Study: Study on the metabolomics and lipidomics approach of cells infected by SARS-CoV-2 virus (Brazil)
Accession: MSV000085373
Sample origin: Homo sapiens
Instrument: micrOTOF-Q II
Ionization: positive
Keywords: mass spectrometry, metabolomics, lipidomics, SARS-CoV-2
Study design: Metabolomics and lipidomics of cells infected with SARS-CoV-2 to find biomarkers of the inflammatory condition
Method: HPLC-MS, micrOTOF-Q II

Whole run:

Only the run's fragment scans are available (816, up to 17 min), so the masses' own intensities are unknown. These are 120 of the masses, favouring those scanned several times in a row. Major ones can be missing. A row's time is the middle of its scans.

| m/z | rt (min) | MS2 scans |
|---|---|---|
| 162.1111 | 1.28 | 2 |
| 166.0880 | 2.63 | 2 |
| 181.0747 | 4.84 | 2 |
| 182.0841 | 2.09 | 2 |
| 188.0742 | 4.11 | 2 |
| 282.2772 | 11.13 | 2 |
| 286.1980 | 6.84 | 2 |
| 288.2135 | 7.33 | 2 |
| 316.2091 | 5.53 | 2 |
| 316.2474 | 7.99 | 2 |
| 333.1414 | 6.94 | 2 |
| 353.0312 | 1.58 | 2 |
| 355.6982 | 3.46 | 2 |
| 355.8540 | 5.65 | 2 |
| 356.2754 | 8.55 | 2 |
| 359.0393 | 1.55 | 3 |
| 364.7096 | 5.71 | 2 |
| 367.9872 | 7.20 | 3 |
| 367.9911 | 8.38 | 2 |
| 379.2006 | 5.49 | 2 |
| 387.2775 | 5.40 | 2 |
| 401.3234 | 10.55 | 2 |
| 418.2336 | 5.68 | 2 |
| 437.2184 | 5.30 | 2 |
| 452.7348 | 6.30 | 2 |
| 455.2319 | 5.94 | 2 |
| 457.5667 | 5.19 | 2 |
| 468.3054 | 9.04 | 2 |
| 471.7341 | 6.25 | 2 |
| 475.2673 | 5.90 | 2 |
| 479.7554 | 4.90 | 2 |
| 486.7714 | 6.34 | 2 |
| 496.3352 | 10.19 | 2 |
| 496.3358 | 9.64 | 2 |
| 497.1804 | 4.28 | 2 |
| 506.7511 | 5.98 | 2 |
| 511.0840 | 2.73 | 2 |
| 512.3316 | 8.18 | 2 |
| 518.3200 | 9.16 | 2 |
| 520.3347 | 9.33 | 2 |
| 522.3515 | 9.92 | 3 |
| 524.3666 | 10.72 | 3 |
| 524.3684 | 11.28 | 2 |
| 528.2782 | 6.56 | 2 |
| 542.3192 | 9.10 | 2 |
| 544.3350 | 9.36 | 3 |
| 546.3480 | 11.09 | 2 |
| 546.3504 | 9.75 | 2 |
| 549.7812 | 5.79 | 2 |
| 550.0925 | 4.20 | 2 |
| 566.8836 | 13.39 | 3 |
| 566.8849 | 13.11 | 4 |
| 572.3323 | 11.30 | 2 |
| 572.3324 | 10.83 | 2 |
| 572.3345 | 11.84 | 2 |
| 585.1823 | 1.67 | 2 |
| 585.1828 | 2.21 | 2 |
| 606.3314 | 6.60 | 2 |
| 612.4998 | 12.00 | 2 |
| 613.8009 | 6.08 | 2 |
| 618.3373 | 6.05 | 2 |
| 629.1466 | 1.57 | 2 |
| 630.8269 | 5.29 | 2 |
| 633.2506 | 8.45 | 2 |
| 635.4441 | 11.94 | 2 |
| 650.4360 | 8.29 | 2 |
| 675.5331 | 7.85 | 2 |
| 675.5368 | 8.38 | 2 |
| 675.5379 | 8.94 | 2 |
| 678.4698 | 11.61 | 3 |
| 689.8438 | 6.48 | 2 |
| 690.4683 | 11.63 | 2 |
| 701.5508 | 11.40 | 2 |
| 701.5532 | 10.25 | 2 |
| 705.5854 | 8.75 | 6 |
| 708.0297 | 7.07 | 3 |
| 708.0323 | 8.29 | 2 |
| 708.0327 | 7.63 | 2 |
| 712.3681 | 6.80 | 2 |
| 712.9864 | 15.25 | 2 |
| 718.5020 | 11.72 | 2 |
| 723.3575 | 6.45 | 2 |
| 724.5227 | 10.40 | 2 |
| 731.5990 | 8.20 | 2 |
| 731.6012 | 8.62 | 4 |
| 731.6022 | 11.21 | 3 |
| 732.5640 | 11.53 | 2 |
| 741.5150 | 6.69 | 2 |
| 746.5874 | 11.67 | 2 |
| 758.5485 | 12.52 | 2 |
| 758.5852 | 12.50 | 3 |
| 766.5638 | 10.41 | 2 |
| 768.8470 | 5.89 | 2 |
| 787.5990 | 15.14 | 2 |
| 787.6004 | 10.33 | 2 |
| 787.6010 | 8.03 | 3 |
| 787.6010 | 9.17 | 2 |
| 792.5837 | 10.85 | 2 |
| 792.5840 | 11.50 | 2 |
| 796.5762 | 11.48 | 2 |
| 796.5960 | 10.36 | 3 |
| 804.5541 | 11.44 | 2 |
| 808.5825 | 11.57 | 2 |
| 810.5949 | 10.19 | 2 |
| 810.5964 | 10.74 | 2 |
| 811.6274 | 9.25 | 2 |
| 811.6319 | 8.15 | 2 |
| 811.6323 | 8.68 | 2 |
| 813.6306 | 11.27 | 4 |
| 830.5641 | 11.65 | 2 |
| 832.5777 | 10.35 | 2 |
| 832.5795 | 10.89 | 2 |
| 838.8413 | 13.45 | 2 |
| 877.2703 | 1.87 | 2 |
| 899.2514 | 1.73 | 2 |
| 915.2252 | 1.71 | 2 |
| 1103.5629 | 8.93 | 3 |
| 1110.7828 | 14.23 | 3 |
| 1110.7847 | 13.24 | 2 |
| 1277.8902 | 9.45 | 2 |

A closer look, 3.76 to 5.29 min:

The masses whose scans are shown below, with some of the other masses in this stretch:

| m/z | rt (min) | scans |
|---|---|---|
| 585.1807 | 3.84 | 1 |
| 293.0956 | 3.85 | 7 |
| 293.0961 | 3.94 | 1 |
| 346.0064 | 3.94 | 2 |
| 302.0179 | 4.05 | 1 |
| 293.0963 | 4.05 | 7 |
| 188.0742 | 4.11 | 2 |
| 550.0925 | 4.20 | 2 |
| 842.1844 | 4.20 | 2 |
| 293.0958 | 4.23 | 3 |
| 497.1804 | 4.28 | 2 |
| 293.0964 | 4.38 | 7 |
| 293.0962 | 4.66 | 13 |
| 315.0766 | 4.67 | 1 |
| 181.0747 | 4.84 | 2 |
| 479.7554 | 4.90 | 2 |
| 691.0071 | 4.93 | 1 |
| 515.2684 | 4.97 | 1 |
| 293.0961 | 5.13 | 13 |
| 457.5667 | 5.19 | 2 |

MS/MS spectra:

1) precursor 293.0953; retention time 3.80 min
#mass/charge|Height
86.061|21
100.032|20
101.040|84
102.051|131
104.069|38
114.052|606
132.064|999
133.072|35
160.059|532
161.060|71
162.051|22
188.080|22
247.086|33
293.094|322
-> Best ion formula, uncertain: C10H17N2O8+. A better scan would help confirm this.

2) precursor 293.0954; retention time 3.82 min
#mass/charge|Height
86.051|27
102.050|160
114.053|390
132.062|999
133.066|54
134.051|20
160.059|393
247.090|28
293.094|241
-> Best ion formula, uncertain: C10H17N2O8+. A better scan would help confirm this.

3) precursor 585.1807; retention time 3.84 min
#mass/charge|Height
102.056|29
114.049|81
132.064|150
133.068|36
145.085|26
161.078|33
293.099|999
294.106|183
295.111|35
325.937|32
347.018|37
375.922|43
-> Best ion formula, uncertain: C20H33N4O16+. A better scan would help confirm this.
Peak formulas, by exact mass: 294.106 = C13H16N3O5+

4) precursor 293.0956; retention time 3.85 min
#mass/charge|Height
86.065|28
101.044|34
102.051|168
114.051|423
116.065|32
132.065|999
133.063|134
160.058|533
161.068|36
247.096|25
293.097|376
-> Likely EDTA, O=C(O)CN(CCN(CC(=O)O)CC(=O)O)CC(=O)O (C10H16N2O8, [M+H]+). Likely class: Carboxylic acids and derivatives. A better scan would help confirm this.
Structure candidates for C10H16N2O8 [M+H]+, most likely first: EDTA, O=C(O)CN(CCN(CC(=O)O)CC(=O)O)CC(=O)O (0.71); O=CC(O)N(CCN(CC(=O)O)CC(=O)O)CC(=O)O (0.05); none of these (0.24)
Peak formulas, by exact mass: 132.065 = C5H10NO3+; 133.063 = C9H9O+; 293.097 = C10H17N2O8+ (precursor)

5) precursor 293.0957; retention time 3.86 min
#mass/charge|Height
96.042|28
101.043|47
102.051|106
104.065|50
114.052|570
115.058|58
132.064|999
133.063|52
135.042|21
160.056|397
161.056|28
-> Best ion formula, uncertain: C10H17N2O8+. A better scan would help confirm this.

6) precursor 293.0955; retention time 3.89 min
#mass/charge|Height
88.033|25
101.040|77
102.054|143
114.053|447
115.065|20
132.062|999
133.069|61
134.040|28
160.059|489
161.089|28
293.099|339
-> Best ion formula, uncertain: C10H17N2O8+. A better scan would help confirm this.
Peak formulas, by exact mass: 102.054 = C4H8NO2+; 114.053 = C5H8NO2+; 160.059 = C6H10NO4+; 293.099 = C10H17N2O8+ (precursor)

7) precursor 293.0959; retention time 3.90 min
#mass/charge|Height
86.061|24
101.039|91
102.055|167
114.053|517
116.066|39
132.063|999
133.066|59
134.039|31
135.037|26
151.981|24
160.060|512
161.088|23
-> [M+H]+ of C10H16N2O8: EDTA, O=C(O)CN(CCN(CC(=O)O)CC(=O)O)CC(=O)O.
Structure candidates for C10H16N2O8 [M+H]+, most likely first: EDTA, O=C(O)CN(CCN(CC(=O)O)CC(=O)O)CC(=O)O (0.94); none of these (0.06)
Peak formulas, by exact mass: 101.039 = C8H5+; 102.055 = C4H8NO2+; 114.053 = C5H8NO2+; 160.060 = C6H10NO4+ from *CCN(CC(=O)O)CC(=O)O

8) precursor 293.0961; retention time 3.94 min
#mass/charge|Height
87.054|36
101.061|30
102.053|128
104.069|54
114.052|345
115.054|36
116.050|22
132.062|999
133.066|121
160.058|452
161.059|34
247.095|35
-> Best ion formula, uncertain: C10H17N2O8+. A better scan would help confirm this.

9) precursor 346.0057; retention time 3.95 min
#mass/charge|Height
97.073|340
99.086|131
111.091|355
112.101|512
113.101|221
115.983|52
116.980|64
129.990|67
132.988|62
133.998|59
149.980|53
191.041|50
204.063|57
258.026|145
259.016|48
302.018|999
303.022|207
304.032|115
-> Mass differences fit CO2 to 302.018. Low-mass fragments fit 111.091 C6H11N2+. No confident formula. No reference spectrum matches.

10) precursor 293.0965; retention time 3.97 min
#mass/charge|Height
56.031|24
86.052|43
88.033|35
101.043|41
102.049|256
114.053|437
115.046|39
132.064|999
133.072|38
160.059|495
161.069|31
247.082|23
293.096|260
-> Best ion formula, uncertain: C10H17N2O8+. A better scan would help confirm this.

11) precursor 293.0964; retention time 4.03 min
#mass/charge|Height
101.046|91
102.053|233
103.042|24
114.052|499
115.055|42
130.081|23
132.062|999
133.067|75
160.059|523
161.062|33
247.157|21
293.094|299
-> Ion formula C10H17N2O8+; adduct and structure open. A better scan would help confirm this.

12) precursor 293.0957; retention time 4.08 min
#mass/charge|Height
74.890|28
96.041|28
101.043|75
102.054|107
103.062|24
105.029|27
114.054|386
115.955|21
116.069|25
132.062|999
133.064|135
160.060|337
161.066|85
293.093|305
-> [M+H]+ of C10H16N2O8: EDTA, O=C(O)CN(CCN(CC(=O)O)CC(=O)O)CC(=O)O.

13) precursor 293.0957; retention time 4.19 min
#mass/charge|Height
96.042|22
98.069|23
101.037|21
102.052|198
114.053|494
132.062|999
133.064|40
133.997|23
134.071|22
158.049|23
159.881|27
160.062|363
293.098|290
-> Ion formula C10H17N2O8+; adduct and structure open. A better scan would help confirm this.

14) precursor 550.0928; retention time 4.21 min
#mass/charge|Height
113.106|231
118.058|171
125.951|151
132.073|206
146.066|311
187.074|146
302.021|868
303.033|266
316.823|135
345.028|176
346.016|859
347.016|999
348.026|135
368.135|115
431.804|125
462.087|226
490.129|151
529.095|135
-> Mass differences fit C8H13NO5 to 347.016. Low-mass fragments fit 113.106 C6H13N2+. No confident formula. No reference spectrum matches.

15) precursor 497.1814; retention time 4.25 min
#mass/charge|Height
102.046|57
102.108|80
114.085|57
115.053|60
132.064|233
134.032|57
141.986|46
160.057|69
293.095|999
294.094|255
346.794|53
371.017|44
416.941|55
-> Low-mass fragments fit 132.064 C5H10NO3+, 115.053 C9H7+. No confident formula. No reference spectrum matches.

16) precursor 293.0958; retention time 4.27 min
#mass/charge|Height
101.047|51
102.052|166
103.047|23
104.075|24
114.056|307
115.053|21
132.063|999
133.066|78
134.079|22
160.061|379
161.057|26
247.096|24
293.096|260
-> Ion formula C10H17N2O8+; adduct and structure open. A better scan would help confirm this.

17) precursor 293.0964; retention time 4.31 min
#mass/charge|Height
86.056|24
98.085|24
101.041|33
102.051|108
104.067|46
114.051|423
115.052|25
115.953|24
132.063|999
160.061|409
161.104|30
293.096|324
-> Ion formula C10H17N2O8+; adduct and structure open. A better scan would help confirm this.

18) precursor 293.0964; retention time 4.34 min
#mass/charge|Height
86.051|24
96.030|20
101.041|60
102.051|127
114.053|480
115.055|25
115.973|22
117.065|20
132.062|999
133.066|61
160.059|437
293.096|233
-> Ion formula C10H17N2O8+; adduct and structure open. A better scan would help confirm this.

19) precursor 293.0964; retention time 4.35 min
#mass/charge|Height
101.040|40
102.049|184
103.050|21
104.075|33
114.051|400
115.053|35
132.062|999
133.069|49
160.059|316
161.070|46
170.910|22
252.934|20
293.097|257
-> Ion formula C10H17N2O8+; adduct and structure open. A better scan would help confirm this.

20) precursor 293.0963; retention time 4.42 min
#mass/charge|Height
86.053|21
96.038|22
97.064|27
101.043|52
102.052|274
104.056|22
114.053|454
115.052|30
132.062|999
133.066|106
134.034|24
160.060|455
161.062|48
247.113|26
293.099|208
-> Ion formula C10H17N2O8+; adduct and structure open. A better scan would help confirm this.

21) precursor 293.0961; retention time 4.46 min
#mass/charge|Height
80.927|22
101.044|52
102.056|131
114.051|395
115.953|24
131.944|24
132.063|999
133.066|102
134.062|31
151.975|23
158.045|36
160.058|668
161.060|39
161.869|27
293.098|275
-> Best ion formula, uncertain: C10H17N2O8+. A better scan would help confirm this.

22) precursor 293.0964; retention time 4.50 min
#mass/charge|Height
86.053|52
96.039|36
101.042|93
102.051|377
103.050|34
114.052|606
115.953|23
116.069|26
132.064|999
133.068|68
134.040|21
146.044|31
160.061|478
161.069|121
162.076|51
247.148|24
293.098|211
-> Tentatively EDTA, O=C(O)CN(CCN(CC(=O)O)CC(=O)O)CC(=O)O (C10H16N2O8, [M+H]+). A better scan would help confirm this.
Structure candidates for C10H16N2O8 [M+H]+, most likely first: EDTA, O=C(O)CN(CCN(CC(=O)O)CC(=O)O)CC(=O)O (0.69); O=COCN(CCN(CC(=O)O)CC(=O)O)CC(=O)O (0.04); O=CC(O)N(CCN(CC(=O)O)CC(=O)O)CC(=O)O (0.04); none of these (0.23)
Peak formulas, by exact mass: 132.064 = C5H10NO3+; 160.061 = C6H10NO4+; 162.076 = C6H12NO4+; 293.098 = C10H17N2O8+ (precursor)

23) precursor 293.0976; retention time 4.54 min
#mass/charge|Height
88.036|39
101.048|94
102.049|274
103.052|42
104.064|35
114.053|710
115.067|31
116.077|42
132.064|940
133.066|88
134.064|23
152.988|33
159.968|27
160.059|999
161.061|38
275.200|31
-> Tentatively EDTA, O=C(O)CN(CCN(CC(=O)O)CC(=O)O)CC(=O)O (C10H16N2O8, [M+H]+). A better scan would help confirm this.
Structure candidates for C10H16N2O8 [M+H]+, most likely first: EDTA, O=C(O)CN(CCN(CC(=O)O)CC(=O)O)CC(=O)O (0.66); O=COCN(CCN(CC(=O)O)CC(=O)O)CC(=O)O (0.04); O=CC(O)N(CCN(CC(=O)O)CC(=O)O)CC(=O)O (0.04); none of these (0.26)
Peak formulas, by exact mass: 132.064 = C5H10NO3+; 160.059 = C6H10NO4+

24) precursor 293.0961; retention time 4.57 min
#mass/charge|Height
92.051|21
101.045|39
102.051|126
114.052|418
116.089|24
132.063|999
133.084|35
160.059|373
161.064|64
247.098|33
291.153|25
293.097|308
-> Ion formula C10H17N2O8+; adduct and structure open. A better scan would help confirm this.

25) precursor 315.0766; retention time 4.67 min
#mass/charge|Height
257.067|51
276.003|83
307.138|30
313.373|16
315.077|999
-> Best ion formula, uncertain: C10H16N2NaO8+.

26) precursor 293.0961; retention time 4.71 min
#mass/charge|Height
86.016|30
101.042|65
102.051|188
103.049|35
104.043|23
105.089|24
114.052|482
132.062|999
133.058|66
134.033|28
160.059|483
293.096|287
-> Best ion formula, uncertain: C10H17N2O8+. A better scan would help confirm this.

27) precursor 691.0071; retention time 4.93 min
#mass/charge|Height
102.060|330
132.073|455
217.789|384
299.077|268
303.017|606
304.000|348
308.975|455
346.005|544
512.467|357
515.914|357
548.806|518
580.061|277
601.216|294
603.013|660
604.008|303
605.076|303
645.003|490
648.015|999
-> The ion at 346.005 would be the monomer if this is a proton-bound dimer. Mass differences fit CH2O2 to 645.003. No confident formula. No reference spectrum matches.

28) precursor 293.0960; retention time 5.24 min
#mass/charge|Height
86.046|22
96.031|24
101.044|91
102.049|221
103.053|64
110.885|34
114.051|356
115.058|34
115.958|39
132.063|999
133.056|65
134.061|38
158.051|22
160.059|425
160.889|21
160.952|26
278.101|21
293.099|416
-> Best ion formula, uncertain: C10H17N2O8+. A better scan would help confirm this.

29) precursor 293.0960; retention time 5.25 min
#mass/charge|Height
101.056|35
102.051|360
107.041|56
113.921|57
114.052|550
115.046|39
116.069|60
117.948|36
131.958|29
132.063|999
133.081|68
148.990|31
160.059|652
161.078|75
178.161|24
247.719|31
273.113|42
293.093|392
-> Best ion formula, uncertain: C10H17N2O8+. A better scan would help confirm this.

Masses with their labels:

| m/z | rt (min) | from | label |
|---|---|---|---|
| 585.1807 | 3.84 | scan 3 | tentatively C20H33N4O16+ |
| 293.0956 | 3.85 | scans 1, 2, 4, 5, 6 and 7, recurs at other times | likely EDTA, C10H16N2O8 [M+H]+, usually a lab contaminant (perhaps background, or a peak's tail) |
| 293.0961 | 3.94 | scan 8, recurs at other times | tentatively C10H17N2O8+ (perhaps background, or a peak's tail) |
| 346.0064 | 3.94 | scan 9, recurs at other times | not assigned (perhaps background, or a peak's tail) |
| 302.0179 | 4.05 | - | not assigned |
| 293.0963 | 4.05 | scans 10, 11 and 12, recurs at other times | likely EDTA, C10H16N2O8 [M+H]+, usually a lab contaminant (perhaps background, or a peak's tail) |
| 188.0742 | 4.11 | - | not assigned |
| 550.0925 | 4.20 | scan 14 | not assigned |
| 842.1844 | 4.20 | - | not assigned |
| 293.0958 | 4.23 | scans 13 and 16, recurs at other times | probably C10H17N2O8+ (perhaps background, or a peak's tail) |
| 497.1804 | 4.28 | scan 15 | not assigned |
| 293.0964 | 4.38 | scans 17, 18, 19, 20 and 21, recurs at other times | probably C10H17N2O8+ (perhaps background, or a peak's tail) |
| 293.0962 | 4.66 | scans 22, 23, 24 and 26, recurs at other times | tentatively EDTA, C10H16N2O8 [M+H]+, usually a lab contaminant (perhaps background, or a peak's tail) |
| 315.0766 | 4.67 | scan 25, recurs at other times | tentatively C10H16N2NaO8+ (perhaps background, or a peak's tail) |
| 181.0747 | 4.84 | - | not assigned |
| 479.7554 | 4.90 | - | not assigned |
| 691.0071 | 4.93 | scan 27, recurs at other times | not assigned (perhaps background, or a peak's tail) |
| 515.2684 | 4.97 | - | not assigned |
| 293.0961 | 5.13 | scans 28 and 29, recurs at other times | tentatively C10H17N2O8+ (perhaps background, or a peak's tail) |
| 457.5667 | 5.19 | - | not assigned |